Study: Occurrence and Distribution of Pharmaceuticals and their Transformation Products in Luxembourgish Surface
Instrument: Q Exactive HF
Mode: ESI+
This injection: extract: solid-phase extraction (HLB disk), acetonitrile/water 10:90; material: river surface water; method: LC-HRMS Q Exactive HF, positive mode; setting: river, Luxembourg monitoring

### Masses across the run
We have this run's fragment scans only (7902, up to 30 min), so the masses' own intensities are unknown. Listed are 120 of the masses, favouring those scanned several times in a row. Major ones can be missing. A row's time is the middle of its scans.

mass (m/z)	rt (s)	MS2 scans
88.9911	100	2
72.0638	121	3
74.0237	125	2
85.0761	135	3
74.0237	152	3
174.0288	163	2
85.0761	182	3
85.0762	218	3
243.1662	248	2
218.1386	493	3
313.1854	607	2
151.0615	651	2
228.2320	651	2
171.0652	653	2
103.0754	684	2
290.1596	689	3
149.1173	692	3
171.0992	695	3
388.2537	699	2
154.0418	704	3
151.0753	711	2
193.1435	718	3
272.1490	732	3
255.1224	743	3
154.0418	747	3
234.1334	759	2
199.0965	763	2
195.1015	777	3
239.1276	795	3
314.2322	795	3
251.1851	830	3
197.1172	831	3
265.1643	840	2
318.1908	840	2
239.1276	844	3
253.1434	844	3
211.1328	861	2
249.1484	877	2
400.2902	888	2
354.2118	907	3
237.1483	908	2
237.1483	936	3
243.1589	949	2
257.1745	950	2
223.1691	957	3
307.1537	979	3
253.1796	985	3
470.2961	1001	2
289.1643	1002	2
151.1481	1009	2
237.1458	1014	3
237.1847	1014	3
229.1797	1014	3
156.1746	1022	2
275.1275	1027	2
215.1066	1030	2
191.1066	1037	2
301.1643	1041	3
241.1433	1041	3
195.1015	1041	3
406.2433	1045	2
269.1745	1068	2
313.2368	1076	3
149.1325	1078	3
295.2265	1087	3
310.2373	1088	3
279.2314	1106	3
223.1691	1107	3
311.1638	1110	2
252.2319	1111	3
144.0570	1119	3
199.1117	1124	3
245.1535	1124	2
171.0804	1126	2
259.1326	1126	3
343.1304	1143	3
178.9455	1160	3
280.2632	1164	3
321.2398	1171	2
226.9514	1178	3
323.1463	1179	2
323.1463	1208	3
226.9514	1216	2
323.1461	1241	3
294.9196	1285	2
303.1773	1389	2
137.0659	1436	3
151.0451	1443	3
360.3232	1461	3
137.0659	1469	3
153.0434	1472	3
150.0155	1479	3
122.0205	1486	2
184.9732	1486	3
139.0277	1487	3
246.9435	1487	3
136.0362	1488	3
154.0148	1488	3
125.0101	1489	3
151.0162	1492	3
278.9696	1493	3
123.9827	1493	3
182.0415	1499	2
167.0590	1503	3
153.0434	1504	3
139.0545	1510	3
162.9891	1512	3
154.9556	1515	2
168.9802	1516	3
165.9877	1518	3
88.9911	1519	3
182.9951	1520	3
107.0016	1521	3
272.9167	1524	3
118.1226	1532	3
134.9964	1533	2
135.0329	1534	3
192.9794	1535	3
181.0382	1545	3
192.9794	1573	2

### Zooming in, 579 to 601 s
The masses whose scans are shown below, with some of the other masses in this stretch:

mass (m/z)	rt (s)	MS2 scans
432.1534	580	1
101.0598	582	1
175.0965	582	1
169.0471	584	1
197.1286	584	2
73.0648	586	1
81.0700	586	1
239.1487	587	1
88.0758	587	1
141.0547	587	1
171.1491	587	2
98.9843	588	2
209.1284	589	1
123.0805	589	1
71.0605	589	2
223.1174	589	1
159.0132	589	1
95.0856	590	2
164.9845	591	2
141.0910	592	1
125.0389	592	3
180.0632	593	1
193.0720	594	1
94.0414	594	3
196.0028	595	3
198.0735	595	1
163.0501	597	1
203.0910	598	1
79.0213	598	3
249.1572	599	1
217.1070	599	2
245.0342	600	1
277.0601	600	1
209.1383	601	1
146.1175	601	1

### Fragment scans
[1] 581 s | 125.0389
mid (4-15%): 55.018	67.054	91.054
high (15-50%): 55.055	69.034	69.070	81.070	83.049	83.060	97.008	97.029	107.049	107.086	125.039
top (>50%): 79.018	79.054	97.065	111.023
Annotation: Neutral losses: C2H4 to 97.008.

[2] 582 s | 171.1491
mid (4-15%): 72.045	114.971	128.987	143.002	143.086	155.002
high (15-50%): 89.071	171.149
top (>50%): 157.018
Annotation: Ion formula probably C9H19N2O+. Much of the strong signal is not assigned to this ion.

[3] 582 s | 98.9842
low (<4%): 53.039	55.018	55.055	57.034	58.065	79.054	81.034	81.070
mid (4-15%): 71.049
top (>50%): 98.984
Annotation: Unassigned.

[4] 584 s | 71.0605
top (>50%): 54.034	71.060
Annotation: Tentatively Aminopropionitrile, N#CCCN or a related isomer (C3H6N2, [M+H]+). Likely class: Organonitrogen compounds.
Fragment ions: 54.034 C3H4N+ (NH3 lost); 71.060 C3H7N2+ precursor
Ranked candidates for C3H6N2 [M+H]+: Aminopropionitrile, N#CCCN: 0.48; other: 0.52

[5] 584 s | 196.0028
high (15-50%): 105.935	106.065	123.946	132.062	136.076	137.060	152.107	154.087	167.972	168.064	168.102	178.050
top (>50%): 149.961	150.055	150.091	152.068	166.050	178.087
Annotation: Likely iron adduct ion: FeC4H12O5+. This scan alone may not settle the call.

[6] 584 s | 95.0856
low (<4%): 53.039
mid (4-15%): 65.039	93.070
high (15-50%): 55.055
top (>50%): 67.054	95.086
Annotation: Ion formula C7H11+; adduct and structure open.
Fragment ions: 53.039 C4H5+ (C3H6 lost); 55.055 C4H7+ (C3H4 lost); 65.039 C5H5+ (C2H6 lost); 67.054 C5H7+ (C2H4 lost); 95.086 C7H11+ precursor

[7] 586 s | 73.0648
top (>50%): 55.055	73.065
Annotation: Likely formula C4H8O ([M+H]+, ion C4H9O+). Likely class: Organooxygen compounds.
Fragment ions: 55.055 C4H7+ (H2O lost); 73.065 C4H9O+ precursor
Ranked candidates for C4H8O [M+H]+: Butanone, CCC(C)=O: 0.47; 2-methylpropanal, CC(C)C=O: 0.11; other: 0.42

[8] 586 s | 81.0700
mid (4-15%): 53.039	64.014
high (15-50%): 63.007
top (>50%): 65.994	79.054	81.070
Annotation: Ion formula C6H9+; adduct and structure open. This ion alone may not settle the call.

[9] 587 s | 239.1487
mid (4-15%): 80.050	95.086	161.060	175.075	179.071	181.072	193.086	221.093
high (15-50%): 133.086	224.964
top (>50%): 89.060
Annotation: Tentatively pentaethylene glycol, OCCOCCOCCOCCOCCO or a related isomer (C10H22O6, [M+H]+). Likely class: Organooxygen compounds.
Fragment ions: 89.060 C4H9O2+ (C6H14O4 lost); 95.086 C7H11+; 133.086 C6H13O3+ (C4H10O3 lost)
Ranked candidates for C10H22O6 [M+H]+: pentaethylene glycol, OCCOCCOCCOCCOCCO: 0.43; 2-[2-[1-[2-(2-hydroxyethoxy)ethoxy]ethoxy]ethoxy]ethanol, CC(OCCOCCO)OCCOCCO: 0.04; other: 0.53

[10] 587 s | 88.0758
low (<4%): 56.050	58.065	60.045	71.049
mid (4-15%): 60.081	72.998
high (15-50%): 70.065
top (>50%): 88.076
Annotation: Likely formula C4H9NO ([M+H]+, ion C4H10NO+).
Fragment ions: 56.050 C3H6N+ (CH4O lost); 58.065 C3H8N+ (CH2O lost); 60.045 C2H6NO+ (C2H4 lost); 60.081 C3H10N+ (CO lost); 70.065 C4H8N+ (H2O lost); 71.049 C4H7O+ (NH3 lost); 88.076 C4H10NO+ precursor
Ranked candidates for C4H9NO [M+H]+: 2-methylazetidin-2-ol, CC1(O)CCN1: 0.04; 3-aminobut-3-en-2-ol, C=C(N)C(C)O: 0.04; 1-imino-2-methylpropan-2-ol, CC(C)(O)C=N: 0.03; other: 0.89

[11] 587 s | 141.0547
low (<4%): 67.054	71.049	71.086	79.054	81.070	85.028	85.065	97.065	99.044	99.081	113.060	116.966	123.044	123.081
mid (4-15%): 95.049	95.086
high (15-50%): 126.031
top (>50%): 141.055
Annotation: Likely formula C7H8O3 ([M+H]+, ion C7H9O3+).
Fragment ions: 67.054 C5H7+ (C2H2O3 lost); 71.049 C4H7O+ (C3H2O2 lost); 79.054 C6H7+ (CH2O3 lost); 85.028 C4H5O2+ (C3H4O lost); 85.065 C5H9O+ (C2O2 lost); 95.049 C6H7O+ (CH2O2 lost); 97.065 C6H9O+ (CO2 lost); 99.044 C5H7O2+ (C2H2O lost); 113.060 C6H9O2+ (CO lost); 123.044 C7H7O2+ (H2O lost); 126.031 C6H6O3+•; 141.055 C7H9O3+ precursor
Ranked candidates for C7H8O3 [M+H]+: Ethyl maltol, CCc1occc(=O)c1O: 0.07; 2-Methoxyhydroquinone, COc1cc(O)ccc1O: 0.04; 2-methoxyresorcinol, COc1c(O)cccc1O: 0.04; 4-methoxybenzene-1,3-diol, COc1ccc(O)cc1O: 0.03; other: 0.82

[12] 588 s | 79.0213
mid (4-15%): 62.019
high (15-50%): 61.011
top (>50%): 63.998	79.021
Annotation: Best structure, with high confidence: Dimethyl sulfoxide, C[S+](C)[O-] (C2H6OS, [M+H]+).
Fragment ions: 61.011 C2H5S+ (H2O lost); 79.021 C2H7OS+ precursor
Ranked candidates for C2H6OS [M+H]+: Dimethyl sulfoxide, C[S+](C)[O-]: 0.90; other: 0.10

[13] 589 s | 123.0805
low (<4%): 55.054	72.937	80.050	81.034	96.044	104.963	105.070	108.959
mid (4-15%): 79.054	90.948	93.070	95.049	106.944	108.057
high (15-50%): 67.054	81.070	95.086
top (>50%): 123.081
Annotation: Likely formula C8H10O ([M+H]+, ion C8H11O+). Likely class: Phenols.
Fragment ions: 55.054 C4H7+ (C4H4O lost); 67.054 C5H7+ (C3H4O lost); 79.054 C6H7+ (C2H4O lost); 81.034 C5H5O+ (C3H6 lost); 81.070 C6H9+ (C2H2O lost); 93.070 C7H9+ (CH2O lost); 95.049 C6H7O+ (C2H4 lost); 95.086 C7H11+ (CO lost); 105.070 C8H9+ (H2O lost); 108.057 C7H8O+•; 123.081 C8H11O+ precursor
Ranked candidates for C8H10O [M+H]+: 3,4-Xylenol, Cc1ccc(O)cc1C: 0.06; 2-Methylbenzyl alcohol, Cc1ccccc1CO: 0.04; 2,4-dimethylphenol, Cc1ccc(O)c(C)c1: 0.04; 4-Ethylphenol, CCc1ccc(O)cc1: 0.04; 2,6-Xylenol, Cc1cccc(C)c1O: 0.04; other: 0.78

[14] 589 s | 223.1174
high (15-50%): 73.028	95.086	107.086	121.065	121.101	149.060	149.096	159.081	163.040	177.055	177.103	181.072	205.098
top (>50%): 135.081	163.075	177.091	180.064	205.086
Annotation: Ion formula probably C9H19O6+. This spectrum alone may not be enough to confirm it.

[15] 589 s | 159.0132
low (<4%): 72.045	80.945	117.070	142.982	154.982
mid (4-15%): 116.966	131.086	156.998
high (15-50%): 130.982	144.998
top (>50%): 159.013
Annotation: Neutral losses: C2H4 to 130.982, C3H6 to 116.966.

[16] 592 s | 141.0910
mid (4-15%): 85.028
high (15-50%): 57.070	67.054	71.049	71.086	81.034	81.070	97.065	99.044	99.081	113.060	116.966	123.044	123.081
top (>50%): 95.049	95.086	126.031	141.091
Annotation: Neutral losses: H2O to 123.081, CH2O2 to 95.086, C2H6O to 95.049, C2H4O2 to 81.070. By mass alone: 123.081 C8H11O+, 113.060 C6H9O2+, 99.081 C6H11O+, 99.044 C5H7O2+, 97.065 C6H9O+, 95.086 C7H11+, 95.049 C6H7O+, 85.028 C4H5O2+, 81.070 C6H9+, 81.034 C5H5O+, 71.086 C5H11+, 71.049 C4H7O+, 67.054 C5H7+, 57.070 C4H9+.

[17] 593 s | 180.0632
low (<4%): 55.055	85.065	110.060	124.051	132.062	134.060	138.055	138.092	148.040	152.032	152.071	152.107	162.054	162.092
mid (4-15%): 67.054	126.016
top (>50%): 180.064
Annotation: Ion formula probably C7H9F3NO+.
Fragment ions: 55.055 C4H7+ (C3H2F3NO lost); 67.054 C5H7+ (C2H2F3NO lost); 85.065 C5H9O+ (C2F3N lost); 110.060 C6H8NO+ (CHF3 lost); 126.016 C3H3F3NO+ (C4H6 lost); 132.062 C6H8F2N+ (CHFO lost); 152.032 C5H5F3NO+ (C2H4 lost); 180.064 C7H9F3NO+ precursor
Ranked candidates for C7H8F3NO [M+H]+: O=C(N1C=CCCC1)C(F)(F)F (in silico): 0.13; other: 0.87

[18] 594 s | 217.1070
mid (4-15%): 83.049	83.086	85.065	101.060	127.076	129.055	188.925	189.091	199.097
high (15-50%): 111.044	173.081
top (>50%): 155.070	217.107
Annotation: Ion formula C10H17O5+; adduct and structure open.
Fragment ions: 83.049 C5H7O+ (C5H10O4 lost); 83.086 C6H11+ (C4H6O5 lost); 85.065 C5H9O+ (C5H8O4 lost); 101.060 C5H9O2+ (C5H8O3 lost); 111.044 C6H7O2+ (C4H10O3 lost); 127.076 C7H11O2+ (C3H6O3 lost); 129.055 C6H9O3+ (C4H8O2 lost); 155.070 C8H11O3+ (C2H6O2 lost); 173.081 C8H13O4+ (C2H4O lost); 199.097 C10H15O4+ (H2O lost); 217.107 C10H17O5+ precursor

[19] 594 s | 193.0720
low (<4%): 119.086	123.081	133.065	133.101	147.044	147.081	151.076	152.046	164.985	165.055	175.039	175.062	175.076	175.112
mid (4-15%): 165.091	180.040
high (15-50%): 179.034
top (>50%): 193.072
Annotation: Ion formula probably C8H9N4O2+. This ion alone may not settle the call.

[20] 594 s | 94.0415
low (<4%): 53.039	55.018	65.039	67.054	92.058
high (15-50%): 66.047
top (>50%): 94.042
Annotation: Neutral losses: CO to 66.047. By mass alone: 65.039 C5H5+, 53.039 C4H5+.

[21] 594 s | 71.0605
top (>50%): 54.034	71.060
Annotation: Tentatively Aminopropionitrile, N#CCCN or a related isomer (C3H6N2, [M+H]+). Likely class: Organonitrogen compounds.
Fragment ions: 54.034 C3H4N+ (NH3 lost); 71.060 C3H7N2+ precursor
Ranked candidates for C3H6N2 [M+H]+: Aminopropionitrile, N#CCCN: 0.47; other: 0.53

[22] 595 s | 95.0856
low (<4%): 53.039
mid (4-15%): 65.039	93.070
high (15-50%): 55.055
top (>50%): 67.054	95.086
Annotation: Ion formula C7H11+; adduct and structure open.
Fragment ions: 53.039 C4H5+ (C3H6 lost); 55.055 C4H7+ (C3H4 lost); 65.039 C5H5+ (C2H6 lost); 67.054 C5H7+ (C2H4 lost); 95.086 C7H11+ precursor

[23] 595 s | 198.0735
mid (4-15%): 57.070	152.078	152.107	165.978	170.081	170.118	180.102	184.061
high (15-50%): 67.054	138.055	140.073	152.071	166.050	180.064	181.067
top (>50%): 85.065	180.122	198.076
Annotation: Ion formula C7H13NNaO4+; adduct and structure open. This ion alone may not settle the call.

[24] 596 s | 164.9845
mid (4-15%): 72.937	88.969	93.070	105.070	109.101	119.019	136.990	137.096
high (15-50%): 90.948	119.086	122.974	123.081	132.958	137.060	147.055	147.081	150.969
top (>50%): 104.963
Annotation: Likely iron adduct ion: FeC3H9O4+.

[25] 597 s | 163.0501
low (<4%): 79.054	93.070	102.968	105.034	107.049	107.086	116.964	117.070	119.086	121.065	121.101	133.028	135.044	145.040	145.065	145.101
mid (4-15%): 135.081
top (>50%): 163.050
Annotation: Likely formula C8H6N2O2 ([M+H]+, ion C8H7N2O2+).

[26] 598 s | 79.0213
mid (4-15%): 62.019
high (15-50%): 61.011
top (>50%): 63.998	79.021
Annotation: Best structure, with high confidence: Dimethyl sulfoxide, C[S+](C)[O-] (C2H6OS, [M+H]+).
Fragment ions: 61.011 C2H5S+ (H2O lost); 79.021 C2H7OS+ precursor
Ranked candidates for C2H6OS [M+H]+: Dimethyl sulfoxide, C[S+](C)[O-]: 0.90; other: 0.10

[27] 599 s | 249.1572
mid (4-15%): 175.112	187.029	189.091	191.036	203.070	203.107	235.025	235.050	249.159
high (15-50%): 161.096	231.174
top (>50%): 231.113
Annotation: Ion formula probably C12H22N2NaO2+. This ion alone may not settle the call.

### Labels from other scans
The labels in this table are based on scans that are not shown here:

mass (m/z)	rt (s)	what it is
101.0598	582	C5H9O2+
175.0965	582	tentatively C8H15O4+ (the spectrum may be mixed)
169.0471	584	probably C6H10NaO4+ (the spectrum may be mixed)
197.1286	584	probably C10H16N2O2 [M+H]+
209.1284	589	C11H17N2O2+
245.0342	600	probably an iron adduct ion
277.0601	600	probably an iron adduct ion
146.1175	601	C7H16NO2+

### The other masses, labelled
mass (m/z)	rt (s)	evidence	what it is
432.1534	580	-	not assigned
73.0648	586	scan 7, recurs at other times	probably C4H8O [M+H]+ (perhaps background, or a peak's tail)
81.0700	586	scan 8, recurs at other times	probably C6H9+ (perhaps background, or a peak's tail)
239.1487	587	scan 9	tentatively pentaethylene glycol or an isomer, C10H22O6 [M+H]+, usually a lab contaminant
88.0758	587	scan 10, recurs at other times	probably C4H9NO [M+H]+ (perhaps background, or a peak's tail)
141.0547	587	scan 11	probably C7H8O3 [M+H]+
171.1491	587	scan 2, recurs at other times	tentatively C9H19N2O+ (the spectrum may be mixed) (perhaps background, or a peak's tail)
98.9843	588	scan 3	not assigned
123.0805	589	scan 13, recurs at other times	probably C8H10O [M+H]+ (perhaps background, or a peak's tail)
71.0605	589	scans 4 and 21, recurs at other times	tentatively Aminopropionitrile or an isomer, C3H6N2 [M+H]+ (perhaps background, or a peak's tail)
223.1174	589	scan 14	tentatively C9H19O6+
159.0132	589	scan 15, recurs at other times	not assigned (perhaps background, or a peak's tail)
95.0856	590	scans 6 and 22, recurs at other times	C7H11+ (perhaps background, or a peak's tail)
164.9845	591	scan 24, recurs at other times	probably an iron adduct ion (perhaps background, or a peak's tail)
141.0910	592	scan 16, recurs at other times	not assigned (perhaps background, or a peak's tail)
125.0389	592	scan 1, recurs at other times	not assigned (perhaps background, or a peak's tail)
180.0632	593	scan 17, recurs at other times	tentatively C7H9F3NO+ (perhaps background, or a peak's tail)
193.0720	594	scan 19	tentatively C8H9N4O2+
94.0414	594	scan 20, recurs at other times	not assigned (perhaps background, or a peak's tail)
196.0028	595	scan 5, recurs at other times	probably an iron adduct ion (perhaps background, or a peak's tail)
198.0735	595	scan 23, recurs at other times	probably C7H13NNaO4+ (perhaps background, or a peak's tail)
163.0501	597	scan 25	probably C8H6N2O2 [M+H]+
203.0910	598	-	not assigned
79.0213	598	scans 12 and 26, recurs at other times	Dimethyl sulfoxide, C2H6OS [M+H]+, usually a lab contaminant (perhaps background, or a peak's tail)
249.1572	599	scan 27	tentatively C12H22N2NaO2+
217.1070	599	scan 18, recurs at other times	C10H17O5+ (perhaps background, or a peak's tail)
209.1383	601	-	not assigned